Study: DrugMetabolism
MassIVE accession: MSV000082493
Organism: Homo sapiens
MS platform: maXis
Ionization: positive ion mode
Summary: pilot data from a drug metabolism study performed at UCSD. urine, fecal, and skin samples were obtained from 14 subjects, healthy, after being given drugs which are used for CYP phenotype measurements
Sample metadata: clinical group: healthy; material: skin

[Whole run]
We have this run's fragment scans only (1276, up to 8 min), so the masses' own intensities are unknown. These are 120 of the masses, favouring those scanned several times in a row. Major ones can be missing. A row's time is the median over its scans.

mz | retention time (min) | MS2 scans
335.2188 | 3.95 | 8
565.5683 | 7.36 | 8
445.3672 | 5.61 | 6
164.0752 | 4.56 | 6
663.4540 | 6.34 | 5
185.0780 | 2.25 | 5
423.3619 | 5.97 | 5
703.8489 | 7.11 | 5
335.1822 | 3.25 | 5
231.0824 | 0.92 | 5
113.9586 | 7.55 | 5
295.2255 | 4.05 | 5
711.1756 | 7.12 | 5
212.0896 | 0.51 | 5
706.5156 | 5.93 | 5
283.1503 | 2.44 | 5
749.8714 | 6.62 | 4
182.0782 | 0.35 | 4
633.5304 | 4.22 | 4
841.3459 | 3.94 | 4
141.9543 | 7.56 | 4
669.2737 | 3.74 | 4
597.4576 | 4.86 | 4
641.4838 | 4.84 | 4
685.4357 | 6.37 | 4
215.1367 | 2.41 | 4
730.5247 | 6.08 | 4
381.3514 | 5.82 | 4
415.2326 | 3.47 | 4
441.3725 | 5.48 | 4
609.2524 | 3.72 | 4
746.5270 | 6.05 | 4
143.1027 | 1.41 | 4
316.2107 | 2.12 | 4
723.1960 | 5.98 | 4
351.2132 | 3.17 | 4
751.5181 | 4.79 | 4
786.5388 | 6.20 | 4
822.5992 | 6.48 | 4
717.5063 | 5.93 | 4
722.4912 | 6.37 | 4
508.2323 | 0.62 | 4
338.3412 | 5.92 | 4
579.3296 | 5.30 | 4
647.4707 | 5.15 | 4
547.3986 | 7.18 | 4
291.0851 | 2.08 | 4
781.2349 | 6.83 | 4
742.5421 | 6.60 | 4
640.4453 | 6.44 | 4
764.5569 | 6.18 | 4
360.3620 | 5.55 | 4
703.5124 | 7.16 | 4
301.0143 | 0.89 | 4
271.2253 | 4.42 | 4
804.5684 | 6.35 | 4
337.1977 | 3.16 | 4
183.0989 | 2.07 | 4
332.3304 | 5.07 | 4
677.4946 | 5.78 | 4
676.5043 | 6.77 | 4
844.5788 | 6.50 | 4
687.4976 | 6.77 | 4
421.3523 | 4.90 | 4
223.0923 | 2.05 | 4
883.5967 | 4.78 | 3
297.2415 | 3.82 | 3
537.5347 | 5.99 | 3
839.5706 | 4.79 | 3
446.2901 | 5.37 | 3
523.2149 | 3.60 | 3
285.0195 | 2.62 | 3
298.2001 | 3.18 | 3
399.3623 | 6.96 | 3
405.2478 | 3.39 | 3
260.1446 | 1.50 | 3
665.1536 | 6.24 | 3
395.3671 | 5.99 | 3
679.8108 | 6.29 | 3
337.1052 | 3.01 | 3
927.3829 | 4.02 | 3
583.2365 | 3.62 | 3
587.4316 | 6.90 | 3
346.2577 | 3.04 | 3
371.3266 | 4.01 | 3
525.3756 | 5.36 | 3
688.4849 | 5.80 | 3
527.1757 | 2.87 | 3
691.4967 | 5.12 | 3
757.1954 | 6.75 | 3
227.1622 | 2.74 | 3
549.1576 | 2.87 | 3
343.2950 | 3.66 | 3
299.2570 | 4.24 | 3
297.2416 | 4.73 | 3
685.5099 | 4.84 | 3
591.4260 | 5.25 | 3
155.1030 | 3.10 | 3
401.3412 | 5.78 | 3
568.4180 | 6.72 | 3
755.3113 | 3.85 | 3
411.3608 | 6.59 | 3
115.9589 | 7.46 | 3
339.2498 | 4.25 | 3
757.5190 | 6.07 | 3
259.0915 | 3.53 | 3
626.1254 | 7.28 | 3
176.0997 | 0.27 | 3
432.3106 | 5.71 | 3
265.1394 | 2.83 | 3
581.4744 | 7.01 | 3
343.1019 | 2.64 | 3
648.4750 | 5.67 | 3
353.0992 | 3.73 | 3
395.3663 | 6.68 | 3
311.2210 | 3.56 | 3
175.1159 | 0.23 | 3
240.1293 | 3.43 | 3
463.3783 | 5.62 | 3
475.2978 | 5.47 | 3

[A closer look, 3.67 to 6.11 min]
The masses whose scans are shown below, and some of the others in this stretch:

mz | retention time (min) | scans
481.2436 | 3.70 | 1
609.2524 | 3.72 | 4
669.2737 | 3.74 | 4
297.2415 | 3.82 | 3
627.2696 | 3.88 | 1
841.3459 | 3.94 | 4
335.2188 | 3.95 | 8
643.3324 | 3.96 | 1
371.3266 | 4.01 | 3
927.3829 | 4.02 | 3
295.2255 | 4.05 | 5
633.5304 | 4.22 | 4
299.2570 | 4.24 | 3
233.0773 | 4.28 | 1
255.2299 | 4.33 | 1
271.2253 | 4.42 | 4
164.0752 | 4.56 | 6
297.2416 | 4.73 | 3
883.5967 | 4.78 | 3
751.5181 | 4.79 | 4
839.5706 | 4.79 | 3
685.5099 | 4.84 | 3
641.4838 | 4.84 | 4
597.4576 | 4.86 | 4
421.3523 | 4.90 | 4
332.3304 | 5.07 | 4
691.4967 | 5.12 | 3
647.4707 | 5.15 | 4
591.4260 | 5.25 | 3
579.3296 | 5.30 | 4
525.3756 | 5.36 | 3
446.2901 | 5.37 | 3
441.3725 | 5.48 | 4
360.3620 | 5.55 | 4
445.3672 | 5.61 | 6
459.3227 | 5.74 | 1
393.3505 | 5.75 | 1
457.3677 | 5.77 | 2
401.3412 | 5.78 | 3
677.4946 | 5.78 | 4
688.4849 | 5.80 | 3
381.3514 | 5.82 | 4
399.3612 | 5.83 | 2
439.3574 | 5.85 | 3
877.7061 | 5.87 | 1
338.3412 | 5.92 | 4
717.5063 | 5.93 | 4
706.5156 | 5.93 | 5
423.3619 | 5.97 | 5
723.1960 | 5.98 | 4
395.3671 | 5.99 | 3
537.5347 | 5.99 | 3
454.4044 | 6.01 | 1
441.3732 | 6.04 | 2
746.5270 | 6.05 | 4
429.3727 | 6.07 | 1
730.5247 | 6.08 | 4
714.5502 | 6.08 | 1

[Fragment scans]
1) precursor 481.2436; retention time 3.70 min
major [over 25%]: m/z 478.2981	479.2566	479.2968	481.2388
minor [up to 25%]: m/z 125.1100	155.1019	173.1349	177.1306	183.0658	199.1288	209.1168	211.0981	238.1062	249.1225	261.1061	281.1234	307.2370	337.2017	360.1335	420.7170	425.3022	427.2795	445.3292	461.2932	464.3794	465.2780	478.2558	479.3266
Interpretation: Best ion formula, uncertain: C25H37O9+. Another ion of the same compound would help confirm this.

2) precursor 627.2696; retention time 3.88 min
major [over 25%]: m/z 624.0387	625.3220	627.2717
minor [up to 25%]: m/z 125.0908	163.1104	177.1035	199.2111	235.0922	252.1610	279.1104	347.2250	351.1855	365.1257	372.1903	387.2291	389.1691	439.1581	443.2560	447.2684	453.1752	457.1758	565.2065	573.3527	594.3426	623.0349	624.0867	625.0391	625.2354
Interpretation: Best ion formula, uncertain: C36H39N2O8+. Another ion of the same compound would help confirm this.

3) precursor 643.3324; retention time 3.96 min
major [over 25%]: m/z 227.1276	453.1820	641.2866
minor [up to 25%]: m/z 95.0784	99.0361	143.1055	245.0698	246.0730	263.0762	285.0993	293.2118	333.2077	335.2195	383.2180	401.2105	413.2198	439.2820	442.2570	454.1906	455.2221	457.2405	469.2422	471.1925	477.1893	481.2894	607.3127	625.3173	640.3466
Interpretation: Precursor loses H2O to 625.3173, 2 H2O to 607.3127. Formula: undetermined. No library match.

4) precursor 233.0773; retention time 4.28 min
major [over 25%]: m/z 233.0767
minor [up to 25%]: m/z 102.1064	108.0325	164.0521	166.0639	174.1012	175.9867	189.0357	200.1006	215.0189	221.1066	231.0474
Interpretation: Best ion formula, uncertain: C11H14NaO4+. May be an in-source fragment.

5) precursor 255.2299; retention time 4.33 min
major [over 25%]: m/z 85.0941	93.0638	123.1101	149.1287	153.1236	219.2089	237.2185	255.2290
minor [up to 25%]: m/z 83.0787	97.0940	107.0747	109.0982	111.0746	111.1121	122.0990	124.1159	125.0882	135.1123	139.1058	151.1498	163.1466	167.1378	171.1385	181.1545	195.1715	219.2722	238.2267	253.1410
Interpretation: Best ion formula, uncertain: C16H31O2+. Much of the strong signal is not assigned to this ion.

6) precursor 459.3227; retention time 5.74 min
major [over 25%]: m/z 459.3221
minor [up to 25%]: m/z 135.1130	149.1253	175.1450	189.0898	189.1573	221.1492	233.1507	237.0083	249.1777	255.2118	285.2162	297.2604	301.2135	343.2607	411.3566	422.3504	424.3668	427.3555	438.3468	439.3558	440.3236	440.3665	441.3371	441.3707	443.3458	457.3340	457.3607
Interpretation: Best ion formula, uncertain: C30H44NaO2+. Another ion of the same compound would help confirm this.

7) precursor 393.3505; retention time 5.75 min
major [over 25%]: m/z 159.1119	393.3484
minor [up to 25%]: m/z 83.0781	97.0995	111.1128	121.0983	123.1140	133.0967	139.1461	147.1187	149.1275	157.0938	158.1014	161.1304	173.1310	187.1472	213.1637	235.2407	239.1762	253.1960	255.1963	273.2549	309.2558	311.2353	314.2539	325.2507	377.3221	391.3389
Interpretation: Composition C29H45+; not identified further. A better scan would help confirm this.

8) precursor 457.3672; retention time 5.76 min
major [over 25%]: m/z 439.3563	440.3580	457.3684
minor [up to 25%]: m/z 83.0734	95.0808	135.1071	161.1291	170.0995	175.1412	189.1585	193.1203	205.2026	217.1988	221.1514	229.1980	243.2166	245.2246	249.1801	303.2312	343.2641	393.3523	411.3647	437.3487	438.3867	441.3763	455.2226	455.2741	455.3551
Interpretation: Ion C30H49O3+, likely [M+H]+ of C30H48O3; structure open. (p = 0.82).
Peaks: 245.2246 C18H29+; 393.3523 C29H45+ (loss of CH2O2 + H2O); 411.3647 C29H47O+ (loss of CH2O2); 439.3563 C30H47O2+ (loss of H2O); 457.3684 precursor

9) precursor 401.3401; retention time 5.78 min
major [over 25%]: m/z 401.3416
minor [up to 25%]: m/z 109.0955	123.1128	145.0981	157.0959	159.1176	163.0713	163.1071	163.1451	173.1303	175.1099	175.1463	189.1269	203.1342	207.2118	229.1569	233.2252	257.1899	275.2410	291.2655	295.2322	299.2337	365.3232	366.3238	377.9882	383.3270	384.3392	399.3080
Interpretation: Best ion formula, uncertain: C27H45O2+.

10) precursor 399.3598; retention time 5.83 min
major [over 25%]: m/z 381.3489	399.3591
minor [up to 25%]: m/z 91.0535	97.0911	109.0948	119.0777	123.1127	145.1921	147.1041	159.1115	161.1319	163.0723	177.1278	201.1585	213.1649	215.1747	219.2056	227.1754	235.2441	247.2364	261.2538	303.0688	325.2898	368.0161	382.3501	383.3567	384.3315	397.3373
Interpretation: Composition C28H47O+; not identified further. A better scan would help confirm this.

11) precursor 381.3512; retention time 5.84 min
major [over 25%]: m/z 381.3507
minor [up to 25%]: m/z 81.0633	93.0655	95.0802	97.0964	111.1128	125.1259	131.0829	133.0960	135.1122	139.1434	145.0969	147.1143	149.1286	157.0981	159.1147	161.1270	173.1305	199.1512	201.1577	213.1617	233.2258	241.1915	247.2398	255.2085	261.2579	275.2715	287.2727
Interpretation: Composition C28H45+; not identified further.

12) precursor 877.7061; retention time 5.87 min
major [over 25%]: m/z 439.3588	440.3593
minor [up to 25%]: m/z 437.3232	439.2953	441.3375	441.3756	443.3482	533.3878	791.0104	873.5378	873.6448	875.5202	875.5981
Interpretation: Best ion formula, uncertain: C60H93O4+. Another ion of the same compound would help confirm this. (p = 0.80).
Peaks: 439.3588 C30H47O2+; 441.3375 C29H45O3+

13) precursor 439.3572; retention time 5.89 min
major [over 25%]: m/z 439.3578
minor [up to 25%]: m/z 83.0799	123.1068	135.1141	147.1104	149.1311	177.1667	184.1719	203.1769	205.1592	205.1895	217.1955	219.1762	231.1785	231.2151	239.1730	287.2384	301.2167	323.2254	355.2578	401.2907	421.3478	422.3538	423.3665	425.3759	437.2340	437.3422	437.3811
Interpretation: Best ion formula, uncertain: C30H47O2+.

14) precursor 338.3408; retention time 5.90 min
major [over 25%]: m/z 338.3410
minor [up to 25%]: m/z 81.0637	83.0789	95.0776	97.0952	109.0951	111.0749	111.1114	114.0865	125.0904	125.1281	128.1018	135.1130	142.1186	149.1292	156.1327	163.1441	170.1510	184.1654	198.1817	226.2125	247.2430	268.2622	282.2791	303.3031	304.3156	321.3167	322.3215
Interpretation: A weak lead: FA 22:1 amide, C22H43NO, [M+H]+.

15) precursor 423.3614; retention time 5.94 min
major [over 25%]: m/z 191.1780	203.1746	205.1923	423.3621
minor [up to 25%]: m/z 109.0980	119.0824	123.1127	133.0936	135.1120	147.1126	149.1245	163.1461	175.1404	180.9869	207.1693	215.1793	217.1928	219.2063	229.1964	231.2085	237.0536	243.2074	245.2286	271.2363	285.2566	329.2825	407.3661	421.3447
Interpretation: Composition C30H47O+; not identified further.

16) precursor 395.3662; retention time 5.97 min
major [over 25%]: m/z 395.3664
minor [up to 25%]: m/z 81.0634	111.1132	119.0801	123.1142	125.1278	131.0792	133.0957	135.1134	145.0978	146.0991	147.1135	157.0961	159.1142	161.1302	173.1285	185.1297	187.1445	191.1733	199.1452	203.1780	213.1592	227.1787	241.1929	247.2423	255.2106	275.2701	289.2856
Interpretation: Best ion formula, uncertain: C29H47+.

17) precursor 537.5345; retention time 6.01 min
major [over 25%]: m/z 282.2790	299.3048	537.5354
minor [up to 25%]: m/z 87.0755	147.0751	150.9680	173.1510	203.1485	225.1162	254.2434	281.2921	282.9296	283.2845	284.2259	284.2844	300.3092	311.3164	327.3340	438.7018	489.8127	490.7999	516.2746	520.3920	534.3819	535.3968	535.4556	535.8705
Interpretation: Tentatively N-[2-(hexadecanoylamino)ethyl]hexadecanamide, CCCCCCCCCCCCCCCC(=O)NCCNC(=O)CCCCCCCCCCCCCCC or a related isomer (C34H68N2O2, [M+H]+). (p = 0.64). Class: Fatty Acyls.
Peaks: 173.1510 C10H21O2+; 281.2921 C18H37N2+; 282.2790 C18H36NO+; 299.3048 C18H39N2O+; 537.5354 precursor

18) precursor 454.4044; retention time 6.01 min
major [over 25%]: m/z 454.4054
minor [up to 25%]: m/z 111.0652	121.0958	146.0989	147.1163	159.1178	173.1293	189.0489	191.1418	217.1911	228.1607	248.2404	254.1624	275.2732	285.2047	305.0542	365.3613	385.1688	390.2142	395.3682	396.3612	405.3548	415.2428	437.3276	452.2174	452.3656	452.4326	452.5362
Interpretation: Best ion formula, uncertain: C31H52NO+. Another ion of the same compound would help confirm this.

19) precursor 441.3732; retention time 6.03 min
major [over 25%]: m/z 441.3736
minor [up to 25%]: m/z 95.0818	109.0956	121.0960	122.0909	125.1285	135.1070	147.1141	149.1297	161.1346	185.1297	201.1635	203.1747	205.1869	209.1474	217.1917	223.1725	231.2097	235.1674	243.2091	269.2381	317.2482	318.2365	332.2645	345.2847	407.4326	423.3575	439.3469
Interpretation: Best ion formula, uncertain: C30H49O2+.

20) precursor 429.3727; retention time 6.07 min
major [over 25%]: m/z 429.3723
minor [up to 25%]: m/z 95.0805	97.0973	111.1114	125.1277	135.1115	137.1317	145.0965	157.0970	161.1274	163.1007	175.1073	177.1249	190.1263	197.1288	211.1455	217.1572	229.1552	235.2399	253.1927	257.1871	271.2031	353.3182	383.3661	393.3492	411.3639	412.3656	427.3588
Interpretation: Ion C29H49O2+, likely [M+H]+ of C29H48O2; structure open. (p = 0.75).
Peaks: 137.1317 C10H17+; 177.1249 C12H17O+; 211.1455 C16H19+; 217.1572 C15H21O+; 229.1552 C16H21O+; 235.2399 C17H31+ (loss of C12H18O2); 257.1871 C18H25O+ (loss of C11H24O); 271.2031 C19H27O+ (loss of C10H22O); 353.3182 C26H41+ (loss of C3H8O2); 383.3661 C28H47+ (loss of CH2O2); 393.3492 C29H45+ (loss of 2 H2O); 411.3639 C29H47O+ (loss of H2O); 429.3723 precursor
Ranked candidates for C29H48O2 [M+H]+: CCC(CCC(C)C1CCC2C3C(=O)C=C4CC(O)CCC4(C)C3CCC12C)C(C)C 0.12; CCC(CCC(C)C1CCC2C3C(C=O)=C4CC(O)CCC4(C)C3CCC12C)C(C)C 0.08; Stigmastane-3,6-dione, CCC(CCC(C)C1CCC2C3CC(=O)C4CC(=O)CCC4(C)C3CCC12C)C(C)C 0.04; something else 0.76

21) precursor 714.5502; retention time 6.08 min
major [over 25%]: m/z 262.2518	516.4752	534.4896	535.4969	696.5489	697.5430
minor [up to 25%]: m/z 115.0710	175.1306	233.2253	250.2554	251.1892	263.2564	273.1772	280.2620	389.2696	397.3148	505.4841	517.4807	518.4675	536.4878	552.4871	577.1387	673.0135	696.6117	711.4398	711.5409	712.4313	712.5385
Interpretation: A weak lead: HexCer 34:2;O3, C40H75NO9, [M+H]+. (p = 0.56).
Peaks: 175.1306 C9H19O3+; 233.2253 C17H29+; 262.2518 C18H32N+; 280.2620 C18H34NO+; 516.4752 C34H62NO2+ (loss of C6H14O7); 517.4807 C31H65O5+ (loss of C9H11NO4); 518.4675 C37H60N+; 534.4896 C34H64NO3+ (loss of C6H12O6)

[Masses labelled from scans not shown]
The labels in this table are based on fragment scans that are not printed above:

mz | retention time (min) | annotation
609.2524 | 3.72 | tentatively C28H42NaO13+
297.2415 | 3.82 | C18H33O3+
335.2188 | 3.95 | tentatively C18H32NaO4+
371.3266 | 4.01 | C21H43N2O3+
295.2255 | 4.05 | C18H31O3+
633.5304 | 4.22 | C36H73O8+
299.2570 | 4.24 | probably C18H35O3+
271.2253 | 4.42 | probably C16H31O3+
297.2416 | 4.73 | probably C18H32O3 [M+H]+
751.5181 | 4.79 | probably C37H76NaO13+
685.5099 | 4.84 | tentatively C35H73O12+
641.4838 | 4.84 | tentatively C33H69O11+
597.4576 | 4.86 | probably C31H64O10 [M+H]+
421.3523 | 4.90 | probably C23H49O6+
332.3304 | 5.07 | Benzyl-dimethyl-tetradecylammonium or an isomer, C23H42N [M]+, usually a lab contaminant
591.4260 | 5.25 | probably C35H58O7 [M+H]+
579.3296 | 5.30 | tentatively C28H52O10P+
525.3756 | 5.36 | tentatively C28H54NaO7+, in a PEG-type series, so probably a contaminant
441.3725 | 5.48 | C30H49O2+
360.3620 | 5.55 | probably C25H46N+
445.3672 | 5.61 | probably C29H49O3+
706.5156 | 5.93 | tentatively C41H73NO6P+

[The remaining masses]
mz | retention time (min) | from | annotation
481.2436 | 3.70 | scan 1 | tentatively C25H37O9+
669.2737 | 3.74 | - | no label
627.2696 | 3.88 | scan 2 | tentatively C36H39N2O8+
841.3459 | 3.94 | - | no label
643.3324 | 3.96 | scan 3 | no label
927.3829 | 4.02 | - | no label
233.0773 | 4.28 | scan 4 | tentatively C11H14NaO4+
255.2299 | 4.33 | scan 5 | tentatively C16H31O2+ (the spectrum may be mixed)
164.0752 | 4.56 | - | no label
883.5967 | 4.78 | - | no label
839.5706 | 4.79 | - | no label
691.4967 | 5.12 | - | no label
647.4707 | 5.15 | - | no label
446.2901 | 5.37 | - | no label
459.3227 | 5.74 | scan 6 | tentatively C30H44NaO2+
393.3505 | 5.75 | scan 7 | probably C29H45+
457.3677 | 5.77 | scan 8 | probably C30H48O3 [M+H]+
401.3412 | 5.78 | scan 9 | tentatively C27H45O2+
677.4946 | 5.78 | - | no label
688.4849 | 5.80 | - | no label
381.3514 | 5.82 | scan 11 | probably C28H45+
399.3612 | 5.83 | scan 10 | probably C28H47O+
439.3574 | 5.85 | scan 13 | tentatively C30H47O2+
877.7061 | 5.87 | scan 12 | tentatively C60H93O4+
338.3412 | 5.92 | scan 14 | tentatively FA 22:1 amide, C22H43NO [M+H]+, usually a lab contaminant
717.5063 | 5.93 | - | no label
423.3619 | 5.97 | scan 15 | probably C30H47O+
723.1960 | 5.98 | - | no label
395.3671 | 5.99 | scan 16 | tentatively C29H47+
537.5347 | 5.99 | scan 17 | tentatively N-[2-(hexadecanoylamino)ethyl]hexadecanamide or an isomer, C34H68N2O2 [M+H]+, usually a lab contaminant
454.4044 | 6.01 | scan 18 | tentatively C31H52NO+
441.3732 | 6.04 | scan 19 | tentatively C30H49O2+
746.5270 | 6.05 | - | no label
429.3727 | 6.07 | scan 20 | probably C29H48O2 [M+H]+
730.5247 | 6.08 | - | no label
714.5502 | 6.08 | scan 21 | tentatively HexCer 34:2;O3, C40H75NO9 [M+H]+